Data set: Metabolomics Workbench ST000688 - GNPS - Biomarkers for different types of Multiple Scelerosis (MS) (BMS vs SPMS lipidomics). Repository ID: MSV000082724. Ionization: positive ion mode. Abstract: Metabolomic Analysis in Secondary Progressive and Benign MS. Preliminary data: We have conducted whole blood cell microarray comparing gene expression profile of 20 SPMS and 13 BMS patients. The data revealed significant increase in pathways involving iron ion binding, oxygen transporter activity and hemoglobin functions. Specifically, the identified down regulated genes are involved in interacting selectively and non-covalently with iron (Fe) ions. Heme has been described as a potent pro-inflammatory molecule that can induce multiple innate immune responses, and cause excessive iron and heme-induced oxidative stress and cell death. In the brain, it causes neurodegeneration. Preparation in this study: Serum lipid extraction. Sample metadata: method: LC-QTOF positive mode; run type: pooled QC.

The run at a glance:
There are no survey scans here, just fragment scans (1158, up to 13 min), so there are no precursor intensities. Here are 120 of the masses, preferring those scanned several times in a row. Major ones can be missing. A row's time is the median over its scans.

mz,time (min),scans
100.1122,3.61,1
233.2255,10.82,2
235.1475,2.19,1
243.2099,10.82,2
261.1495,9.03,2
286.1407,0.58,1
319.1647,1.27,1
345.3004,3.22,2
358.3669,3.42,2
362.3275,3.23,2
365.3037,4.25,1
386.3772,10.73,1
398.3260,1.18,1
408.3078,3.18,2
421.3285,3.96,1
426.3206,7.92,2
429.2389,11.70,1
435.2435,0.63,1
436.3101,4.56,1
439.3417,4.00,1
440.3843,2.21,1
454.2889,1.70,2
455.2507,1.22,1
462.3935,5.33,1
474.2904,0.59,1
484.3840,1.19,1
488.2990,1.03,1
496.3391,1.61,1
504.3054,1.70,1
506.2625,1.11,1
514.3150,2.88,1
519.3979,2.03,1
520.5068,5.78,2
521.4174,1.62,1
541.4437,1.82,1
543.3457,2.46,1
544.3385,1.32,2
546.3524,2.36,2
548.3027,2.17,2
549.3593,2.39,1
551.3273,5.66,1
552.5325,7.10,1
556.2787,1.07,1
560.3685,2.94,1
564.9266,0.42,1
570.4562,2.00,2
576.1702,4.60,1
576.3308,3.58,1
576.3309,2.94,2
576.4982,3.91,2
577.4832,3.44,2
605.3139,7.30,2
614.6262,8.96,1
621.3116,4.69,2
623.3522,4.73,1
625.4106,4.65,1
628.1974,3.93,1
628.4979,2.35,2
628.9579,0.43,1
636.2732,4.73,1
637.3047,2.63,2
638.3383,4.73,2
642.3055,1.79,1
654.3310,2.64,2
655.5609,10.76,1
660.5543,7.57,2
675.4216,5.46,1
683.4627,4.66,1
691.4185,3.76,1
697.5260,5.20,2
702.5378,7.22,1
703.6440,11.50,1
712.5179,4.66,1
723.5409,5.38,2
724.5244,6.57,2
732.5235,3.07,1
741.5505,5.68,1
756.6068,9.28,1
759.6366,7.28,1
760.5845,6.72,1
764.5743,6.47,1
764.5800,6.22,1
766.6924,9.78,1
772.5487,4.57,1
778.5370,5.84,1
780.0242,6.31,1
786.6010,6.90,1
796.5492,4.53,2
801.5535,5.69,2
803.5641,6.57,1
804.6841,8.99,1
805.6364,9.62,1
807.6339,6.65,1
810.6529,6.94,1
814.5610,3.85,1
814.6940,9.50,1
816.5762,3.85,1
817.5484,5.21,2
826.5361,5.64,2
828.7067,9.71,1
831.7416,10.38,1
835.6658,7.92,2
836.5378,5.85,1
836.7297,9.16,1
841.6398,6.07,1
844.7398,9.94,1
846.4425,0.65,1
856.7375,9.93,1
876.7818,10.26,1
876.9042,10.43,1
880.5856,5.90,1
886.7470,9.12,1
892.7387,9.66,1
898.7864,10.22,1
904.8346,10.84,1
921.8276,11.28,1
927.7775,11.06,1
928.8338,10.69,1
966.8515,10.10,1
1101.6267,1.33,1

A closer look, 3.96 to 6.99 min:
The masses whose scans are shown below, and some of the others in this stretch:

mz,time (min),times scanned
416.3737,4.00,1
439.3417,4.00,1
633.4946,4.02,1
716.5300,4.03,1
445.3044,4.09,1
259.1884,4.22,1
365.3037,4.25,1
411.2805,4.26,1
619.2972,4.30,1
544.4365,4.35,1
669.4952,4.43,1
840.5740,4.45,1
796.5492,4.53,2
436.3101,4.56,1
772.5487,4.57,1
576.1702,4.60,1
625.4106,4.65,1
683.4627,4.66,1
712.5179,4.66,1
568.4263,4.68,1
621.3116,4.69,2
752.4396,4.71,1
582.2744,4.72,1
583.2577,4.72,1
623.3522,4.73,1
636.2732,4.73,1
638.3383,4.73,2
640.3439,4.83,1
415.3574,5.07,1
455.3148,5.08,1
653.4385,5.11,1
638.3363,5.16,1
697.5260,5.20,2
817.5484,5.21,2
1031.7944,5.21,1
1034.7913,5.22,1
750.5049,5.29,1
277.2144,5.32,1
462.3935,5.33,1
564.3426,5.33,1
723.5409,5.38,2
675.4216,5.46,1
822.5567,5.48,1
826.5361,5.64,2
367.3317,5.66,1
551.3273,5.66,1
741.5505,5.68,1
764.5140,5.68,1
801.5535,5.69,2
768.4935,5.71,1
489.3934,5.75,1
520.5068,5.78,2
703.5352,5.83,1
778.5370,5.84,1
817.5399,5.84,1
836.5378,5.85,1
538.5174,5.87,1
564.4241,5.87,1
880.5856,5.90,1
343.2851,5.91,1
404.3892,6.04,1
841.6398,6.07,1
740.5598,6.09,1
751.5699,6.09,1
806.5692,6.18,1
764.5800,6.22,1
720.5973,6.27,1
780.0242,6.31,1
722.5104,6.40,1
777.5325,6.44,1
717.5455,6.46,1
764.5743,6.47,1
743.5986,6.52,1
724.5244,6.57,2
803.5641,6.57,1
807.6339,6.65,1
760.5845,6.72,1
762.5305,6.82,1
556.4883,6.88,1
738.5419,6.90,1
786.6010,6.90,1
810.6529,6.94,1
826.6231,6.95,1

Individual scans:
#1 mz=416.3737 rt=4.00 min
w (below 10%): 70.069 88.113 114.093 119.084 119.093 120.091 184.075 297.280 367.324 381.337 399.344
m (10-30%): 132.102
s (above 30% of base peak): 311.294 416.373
Best ion formula, uncertain: C24H50NO4+. Class: Fatty Acyls.
Peak formulas, by exact mass: 297.280: C19H37O2+ (loss of C5H13NO2) | 311.294: C20H39O2+ (loss of C4H11NO2) | 381.337: C24H45O3+ (loss of H2O + NH3) | 399.344: C24H47O4+ (loss of NH3) | 416.373: C24H50NO4+ precursor

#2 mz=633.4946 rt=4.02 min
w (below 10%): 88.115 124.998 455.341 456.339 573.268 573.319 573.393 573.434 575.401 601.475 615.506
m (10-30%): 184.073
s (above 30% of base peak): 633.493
sphingomyelin; SM 29:1;O2; C34H69N2O6P; [M+H]+.
Peak formulas, by exact mass: 184.073: C5H15NO4P+ | 573.434: C31H62N2O5P+ (loss of C3H8O) | 633.493: C34H70N2O6P+ precursor

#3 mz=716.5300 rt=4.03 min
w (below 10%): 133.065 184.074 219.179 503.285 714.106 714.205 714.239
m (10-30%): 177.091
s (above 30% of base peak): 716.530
Tentative formulas, best first: C39H74NO10+, score 0.45. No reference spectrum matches.

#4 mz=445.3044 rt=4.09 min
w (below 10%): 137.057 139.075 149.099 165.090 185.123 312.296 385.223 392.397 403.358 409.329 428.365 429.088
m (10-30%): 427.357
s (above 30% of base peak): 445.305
Precursor loses HCl to 409.329. No formula scored well. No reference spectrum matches.

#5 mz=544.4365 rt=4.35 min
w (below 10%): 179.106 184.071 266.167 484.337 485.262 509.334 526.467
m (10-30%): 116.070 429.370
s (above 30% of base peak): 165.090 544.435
C34H58NO4+; most likely C34H57NO4 as [M+H]+. No structure assigned. Class: Prenol lipids.
Peak formulas, by exact mass: 116.070: C5H10NO2+ | 165.090: C10H13O2+ | 429.370: C29H49O2+ (loss of C5H9NO2) | 544.435: C34H58NO4+ precursor

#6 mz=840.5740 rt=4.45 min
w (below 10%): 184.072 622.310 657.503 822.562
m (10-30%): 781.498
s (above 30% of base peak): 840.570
Likely the lipid PC 36:2;O2 (C44H84NO10P, [M+Na]+). This ion alone may not settle the call.
Peak formulas, by exact mass: 781.498: C41H75NaO10P+ (loss of C3H9N) | 822.562: C44H82NNaO9P+ (loss of H2O) | 840.570: C44H84NNaO10P+ precursor

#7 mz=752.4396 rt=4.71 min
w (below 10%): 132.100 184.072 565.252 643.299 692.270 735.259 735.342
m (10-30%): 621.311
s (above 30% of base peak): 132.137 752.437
Low-mass fragments fit 132.137 C7H18NO+. Tentative formulas, best first: C36H66NO15+, score 0.12. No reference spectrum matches.

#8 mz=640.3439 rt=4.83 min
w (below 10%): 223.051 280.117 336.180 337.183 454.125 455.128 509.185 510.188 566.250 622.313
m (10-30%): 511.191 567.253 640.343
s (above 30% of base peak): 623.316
Precursor loses NH3 to 623.316. Tentative formulas, best first: C31H50N3O11+, score 0.21. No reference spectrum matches.

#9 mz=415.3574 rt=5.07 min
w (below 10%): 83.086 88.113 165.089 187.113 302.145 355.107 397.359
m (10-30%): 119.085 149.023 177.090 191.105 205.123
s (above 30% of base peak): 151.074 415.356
Ion formula C28H47O2+; adduct and structure open.
Peak formulas, by exact mass: 83.086: C6H11+ | 119.085: C9H11+ | 151.074: C9H11O2+ | 177.090: C11H13O2+ | 187.113: C13H15O+ | 191.105: C12H15O2+ | 205.123: C13H17O2+ | 415.356: C28H47O2+ precursor
Structure candidates for C28H46O2 [M+H]+, most likely first: CC(C)=CCCC(C)CCCC(C)CCCC1(C)CCc2cc(O)c(C)c(C)c2O1: 0.15 | CC(=CCCC(C)CCCC1(C)CCc2c(C)c(O)cc(C)c2O1)CCCC(C)C: 0.08 | CC(=CCC1=CC(=O)C(C)=C(C)C1=O)CCCC(C)CCCC(C)CCCC(C)C: 0.07 | not listed: 0.70

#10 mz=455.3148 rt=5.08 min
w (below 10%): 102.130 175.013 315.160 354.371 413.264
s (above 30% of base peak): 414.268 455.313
Ion formula C27H44NaO4+; adduct and structure open. This ion alone may not settle the call.

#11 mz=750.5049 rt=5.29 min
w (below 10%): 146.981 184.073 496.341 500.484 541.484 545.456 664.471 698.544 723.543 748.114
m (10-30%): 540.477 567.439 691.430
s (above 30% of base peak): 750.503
[M+Na]+ of PC 32:3, C40H74NO8P.
Peak formulas, by exact mass: 146.981: C2H5NaO4P+ | 500.484: C34H62NO+ | 691.430: C37H65NaO8P+ (loss of C3H9N) | 750.503: C40H74NNaO8P+ precursor

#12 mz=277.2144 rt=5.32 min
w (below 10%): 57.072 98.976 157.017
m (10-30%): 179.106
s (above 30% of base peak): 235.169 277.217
C18H29O2+; most likely C18H28O2 as [M+H]+. No structure assigned.
Peak formulas, by exact mass: 179.106: C11H15O2+ (loss of C7H14) | 235.169: C15H23O2+ (loss of C3H6) | 277.217: C18H29O2+ precursor

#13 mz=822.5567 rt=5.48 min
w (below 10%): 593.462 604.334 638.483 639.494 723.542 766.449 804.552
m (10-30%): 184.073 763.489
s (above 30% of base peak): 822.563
A weak lead: PC 38:6;O, C46H80NO9P, [M+H]+. This ion alone may not settle the call.
Peak formulas, by exact mass: 184.073: C5H15NO4P+ | 763.489: C43H72O9P+ (loss of C3H9N) | 804.552: C46H79NO8P+ (loss of H2O) | 822.563: C46H81NO9P+ precursor

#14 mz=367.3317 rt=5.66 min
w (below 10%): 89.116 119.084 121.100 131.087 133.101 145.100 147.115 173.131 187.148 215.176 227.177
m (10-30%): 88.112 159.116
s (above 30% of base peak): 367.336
Low-mass fragments fit 145.100 C11H13+, 133.101 C10H13+, 88.112 C5H14N+. No formula scored well. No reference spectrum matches.

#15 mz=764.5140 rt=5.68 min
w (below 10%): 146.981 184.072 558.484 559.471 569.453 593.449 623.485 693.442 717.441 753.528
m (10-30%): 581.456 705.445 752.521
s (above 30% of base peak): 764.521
C41H76NNaO8P+; most likely C41H76NO8P as [M+Na]+. No structure assigned. Class: Glycerophospholipids.
Peak formulas, by exact mass: 146.981: C2H5NaO4P+ | 693.442: C37H67NaO8P+ (loss of C4H9N) | 705.445: C38H67NaO8P+ (loss of C3H9N) | 764.521: C41H76NNaO8P+ precursor

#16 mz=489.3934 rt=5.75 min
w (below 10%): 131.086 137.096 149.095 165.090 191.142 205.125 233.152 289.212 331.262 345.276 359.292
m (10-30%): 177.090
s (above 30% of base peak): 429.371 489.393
Ion formula C31H53O4+; adduct and structure open.
Peak formulas, by exact mass: 131.086: C10H11+ | 137.096: C9H13O+ | 149.095: C10H13O+ | 165.090: C10H13O2+ | 177.090: C11H13O2+ | 191.142: C13H19O+ | 331.262: C22H35O2+ (loss of C9H18O2) | 359.292: C24H39O2+ (loss of C7H14O2) | 429.371: C29H49O2+ (loss of C2H4O2) | 489.393: C31H53O4+ precursor

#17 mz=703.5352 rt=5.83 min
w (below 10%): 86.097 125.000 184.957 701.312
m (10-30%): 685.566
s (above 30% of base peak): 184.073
A weak lead: SM 33:2;O3, C38H75N2O7P, [M+H]+.
Peak formulas, by exact mass: 125.000: C2H6O4P+ | 184.073: C5H15NO4P+

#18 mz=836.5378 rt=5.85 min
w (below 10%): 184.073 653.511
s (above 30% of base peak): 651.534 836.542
Ion formula C46H79NO10P+; adduct and structure open. Class: Glycerophospholipids.
Peak formulas, by exact mass: 184.073: C5H15NO4P+ | 836.542: C46H79NO10P+ precursor

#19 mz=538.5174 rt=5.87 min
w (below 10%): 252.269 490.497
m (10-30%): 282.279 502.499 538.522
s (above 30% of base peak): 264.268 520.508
ceramide; Cer 18:1;O2/16:0; C34H67NO3; [M+H]+.
Peak formulas, by exact mass: 252.269: C17H34N+ | 264.268: C18H34N+ | 282.279: C18H36NO+ | 490.497: C33H64NO+ (loss of CH4O2) | 502.499: C34H64NO+ (loss of 2 H2O) | 520.508: C34H66NO2+ (loss of H2O) | 538.522: C34H68NO3+ precursor

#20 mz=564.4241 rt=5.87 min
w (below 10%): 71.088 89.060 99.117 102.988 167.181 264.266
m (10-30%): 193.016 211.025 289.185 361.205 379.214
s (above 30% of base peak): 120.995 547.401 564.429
Ion formula C30H62NO6S+; adduct and structure open.
Peak formulas, by exact mass: 120.995: C3H5O3S+ | 193.016: C6H9O5S+ | 211.025: C6H11O6S+ | 289.185: C18H27NS+• | 379.214: C18H35O6S+ (loss of C12H27N) | 547.401: C30H59O6S+ (loss of NH3) | 564.429: C30H62NO6S+ precursor

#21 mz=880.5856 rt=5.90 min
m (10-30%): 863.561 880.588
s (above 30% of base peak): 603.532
PI 36:2, C45H83O13P, [M+NH4]+; phosphatidylinositol by its class-specific fragments. Sum composition; the individual chains are not resolved.
Peak formulas, by exact mass: 603.532: C39H71O4+ | 863.561: C45H84O13P+ (loss of NH3) | 880.588: C45H87NO13P+ precursor

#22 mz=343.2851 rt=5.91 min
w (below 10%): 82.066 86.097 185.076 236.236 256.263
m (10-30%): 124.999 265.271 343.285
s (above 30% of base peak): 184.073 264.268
Low-mass fragments fit 86.097 C5H12N+. Tentative formulas, best first: C21H35N4+, score 0.24. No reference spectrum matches.

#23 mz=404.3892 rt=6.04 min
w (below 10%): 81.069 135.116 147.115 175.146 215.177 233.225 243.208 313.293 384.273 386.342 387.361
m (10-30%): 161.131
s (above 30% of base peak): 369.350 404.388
Precursor loses H2O + NH3 to 369.350. Tentative formulas, best first: C27H50NO+, score 0.92. The first would be C27H49NO as [M+H]+. Assuming C27H50NO+: peaks explained: 387.361 C27H47O+, 369.350 C27H45+, 161.131 C12H17+, 135.116 C10H15+, 81.069 C6H9+. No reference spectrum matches.

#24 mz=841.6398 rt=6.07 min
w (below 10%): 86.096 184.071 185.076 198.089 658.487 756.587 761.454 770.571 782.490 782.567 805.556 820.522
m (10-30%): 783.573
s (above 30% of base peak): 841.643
Precursor loses C3H9N to 782.567. Low-mass fragments fit 86.096 C5H12N+. No formula scored well. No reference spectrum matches.

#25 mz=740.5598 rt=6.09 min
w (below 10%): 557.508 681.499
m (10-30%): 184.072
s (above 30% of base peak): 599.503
Ion formula C42H79NO7P+; adduct and structure open.
Peak formulas, by exact mass: 184.072: C5H15NO4P+ | 599.503: C39H67O4+

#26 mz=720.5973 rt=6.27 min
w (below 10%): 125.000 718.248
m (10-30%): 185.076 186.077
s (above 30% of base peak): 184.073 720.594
[M+H]+ of PC O-32:0, C40H82NO7P.
Peak formulas, by exact mass: 184.073: C5H15NO4P+ | 720.594: C40H83NO7P+ precursor

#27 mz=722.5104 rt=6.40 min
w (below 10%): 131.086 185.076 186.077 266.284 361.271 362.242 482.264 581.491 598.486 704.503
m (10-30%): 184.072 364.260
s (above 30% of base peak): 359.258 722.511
Ion formula C41H73NO7P+; adduct and structure open. Class: Glycerophospholipids.
Peak formulas, by exact mass: 184.072: C5H15NO4P+ | 266.284: C18H36N+ | 359.258: C23H35O3+ | 361.271: C23H37O3+ | 362.242: C18H37NO4P+ | 482.264: C25H41NO6P+ | 581.491: C39H65O3+ (loss of C2H8NO4P) | 704.503: C41H71NO6P+ (loss of H2O) | 722.511: C41H73NO7P+ precursor

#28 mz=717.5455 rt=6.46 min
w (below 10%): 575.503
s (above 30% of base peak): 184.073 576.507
Tentative formulas, best first: C40H78O8P+, score 0.13. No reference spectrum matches.

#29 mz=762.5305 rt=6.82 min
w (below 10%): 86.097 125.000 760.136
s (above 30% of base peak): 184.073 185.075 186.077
C40H77NO10P+; most likely C40H76NO10P as [M+H]+. No structure assigned. Class: Glycerophospholipids.
Peak formulas, by exact mass: 125.000: C2H6O4P+ | 184.073: C5H15NO4P+

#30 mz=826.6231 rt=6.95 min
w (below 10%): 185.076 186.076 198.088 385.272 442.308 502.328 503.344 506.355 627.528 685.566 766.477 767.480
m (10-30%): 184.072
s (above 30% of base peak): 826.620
Best ion formula, uncertain: C47H87NO8P+.

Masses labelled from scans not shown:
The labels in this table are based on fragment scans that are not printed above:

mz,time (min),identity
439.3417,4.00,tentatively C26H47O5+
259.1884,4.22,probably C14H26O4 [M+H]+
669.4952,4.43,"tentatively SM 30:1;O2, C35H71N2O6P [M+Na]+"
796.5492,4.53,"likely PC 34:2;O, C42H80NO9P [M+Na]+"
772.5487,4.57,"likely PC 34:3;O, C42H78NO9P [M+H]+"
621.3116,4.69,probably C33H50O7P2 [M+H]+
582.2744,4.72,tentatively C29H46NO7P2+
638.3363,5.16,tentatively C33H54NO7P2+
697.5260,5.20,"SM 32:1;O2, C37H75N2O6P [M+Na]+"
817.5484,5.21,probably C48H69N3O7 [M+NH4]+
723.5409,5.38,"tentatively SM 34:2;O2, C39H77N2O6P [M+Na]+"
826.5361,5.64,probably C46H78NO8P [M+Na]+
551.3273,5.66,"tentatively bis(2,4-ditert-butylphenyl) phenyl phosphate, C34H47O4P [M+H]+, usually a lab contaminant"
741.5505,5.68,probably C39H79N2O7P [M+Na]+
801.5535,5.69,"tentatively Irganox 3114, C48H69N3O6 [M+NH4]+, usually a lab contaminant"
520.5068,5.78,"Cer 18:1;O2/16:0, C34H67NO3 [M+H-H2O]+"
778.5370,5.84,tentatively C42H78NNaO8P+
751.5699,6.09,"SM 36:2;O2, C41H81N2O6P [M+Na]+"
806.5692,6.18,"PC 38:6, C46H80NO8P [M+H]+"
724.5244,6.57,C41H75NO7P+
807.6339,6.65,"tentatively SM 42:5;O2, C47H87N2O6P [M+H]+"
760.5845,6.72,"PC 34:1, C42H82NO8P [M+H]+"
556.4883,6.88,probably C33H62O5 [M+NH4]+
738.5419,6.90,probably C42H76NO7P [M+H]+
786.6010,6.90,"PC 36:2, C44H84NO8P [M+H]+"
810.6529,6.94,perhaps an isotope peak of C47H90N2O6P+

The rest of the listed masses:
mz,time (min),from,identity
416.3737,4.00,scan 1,tentatively C24H50NO4+
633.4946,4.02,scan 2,"SM 29:1;O2, C34H69N2O6P [M+H]+"
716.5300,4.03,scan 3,unknown
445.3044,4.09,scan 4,unknown
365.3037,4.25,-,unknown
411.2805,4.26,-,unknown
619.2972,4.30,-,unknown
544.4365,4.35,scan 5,probably C34H57NO4 [M+H]+
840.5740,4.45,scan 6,"likely PC 36:2;O2, C44H84NO10P [M+Na]+"
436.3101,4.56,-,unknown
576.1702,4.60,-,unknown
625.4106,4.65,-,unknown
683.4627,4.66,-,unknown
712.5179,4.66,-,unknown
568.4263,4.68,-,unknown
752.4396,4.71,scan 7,unknown
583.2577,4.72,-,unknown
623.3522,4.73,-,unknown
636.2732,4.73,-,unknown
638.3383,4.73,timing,probably [M+NH4]+ of the molecule that gives 621.3116 (C33H50O7P2)
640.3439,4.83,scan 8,unknown
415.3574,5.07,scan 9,C28H47O2+
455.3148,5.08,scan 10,probably C27H44NaO4+
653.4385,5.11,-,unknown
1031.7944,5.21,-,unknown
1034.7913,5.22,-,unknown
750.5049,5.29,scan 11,"PC 32:3, C40H74NO8P [M+Na]+"
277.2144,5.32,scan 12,probably C18H28O2 [M+H]+
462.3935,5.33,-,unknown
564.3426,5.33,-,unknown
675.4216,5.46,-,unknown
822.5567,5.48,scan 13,"tentatively PC 38:6;O, C46H80NO9P [M+H]+"
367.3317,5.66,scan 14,unknown
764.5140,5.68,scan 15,probably C41H76NO8P [M+Na]+
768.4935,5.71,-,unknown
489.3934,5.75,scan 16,C31H53O4+
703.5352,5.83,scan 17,"tentatively SM 33:2;O3, C38H75N2O7P [M+H]+"
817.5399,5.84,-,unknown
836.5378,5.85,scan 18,C46H79NO10P+
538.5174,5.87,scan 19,"Cer 18:1;O2/16:0, C34H67NO3 [M+H]+"
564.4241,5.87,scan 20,C30H62NO6S+
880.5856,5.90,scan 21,"PI 36:2, C45H83O13P [M+NH4]+"
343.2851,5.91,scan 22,unknown
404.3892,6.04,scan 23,unknown
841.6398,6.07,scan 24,unknown
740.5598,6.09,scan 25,C42H79NO7P+
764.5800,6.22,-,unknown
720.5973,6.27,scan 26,"PC O-32:0, C40H82NO7P [M+H]+"
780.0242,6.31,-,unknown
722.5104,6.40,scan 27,C41H73NO7P+
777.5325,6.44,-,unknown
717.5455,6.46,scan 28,unknown
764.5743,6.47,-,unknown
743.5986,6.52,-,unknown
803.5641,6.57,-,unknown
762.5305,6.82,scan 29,probably C40H76NO10P [M+H]+
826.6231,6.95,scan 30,perhaps an isotope peak of C47H87NO8P+

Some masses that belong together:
- At 4.69 min, 2 masses probably come from one molecule, C33H50O7P2: 621.3116 [M+H]+ and 638.3383 [M+NH4]+.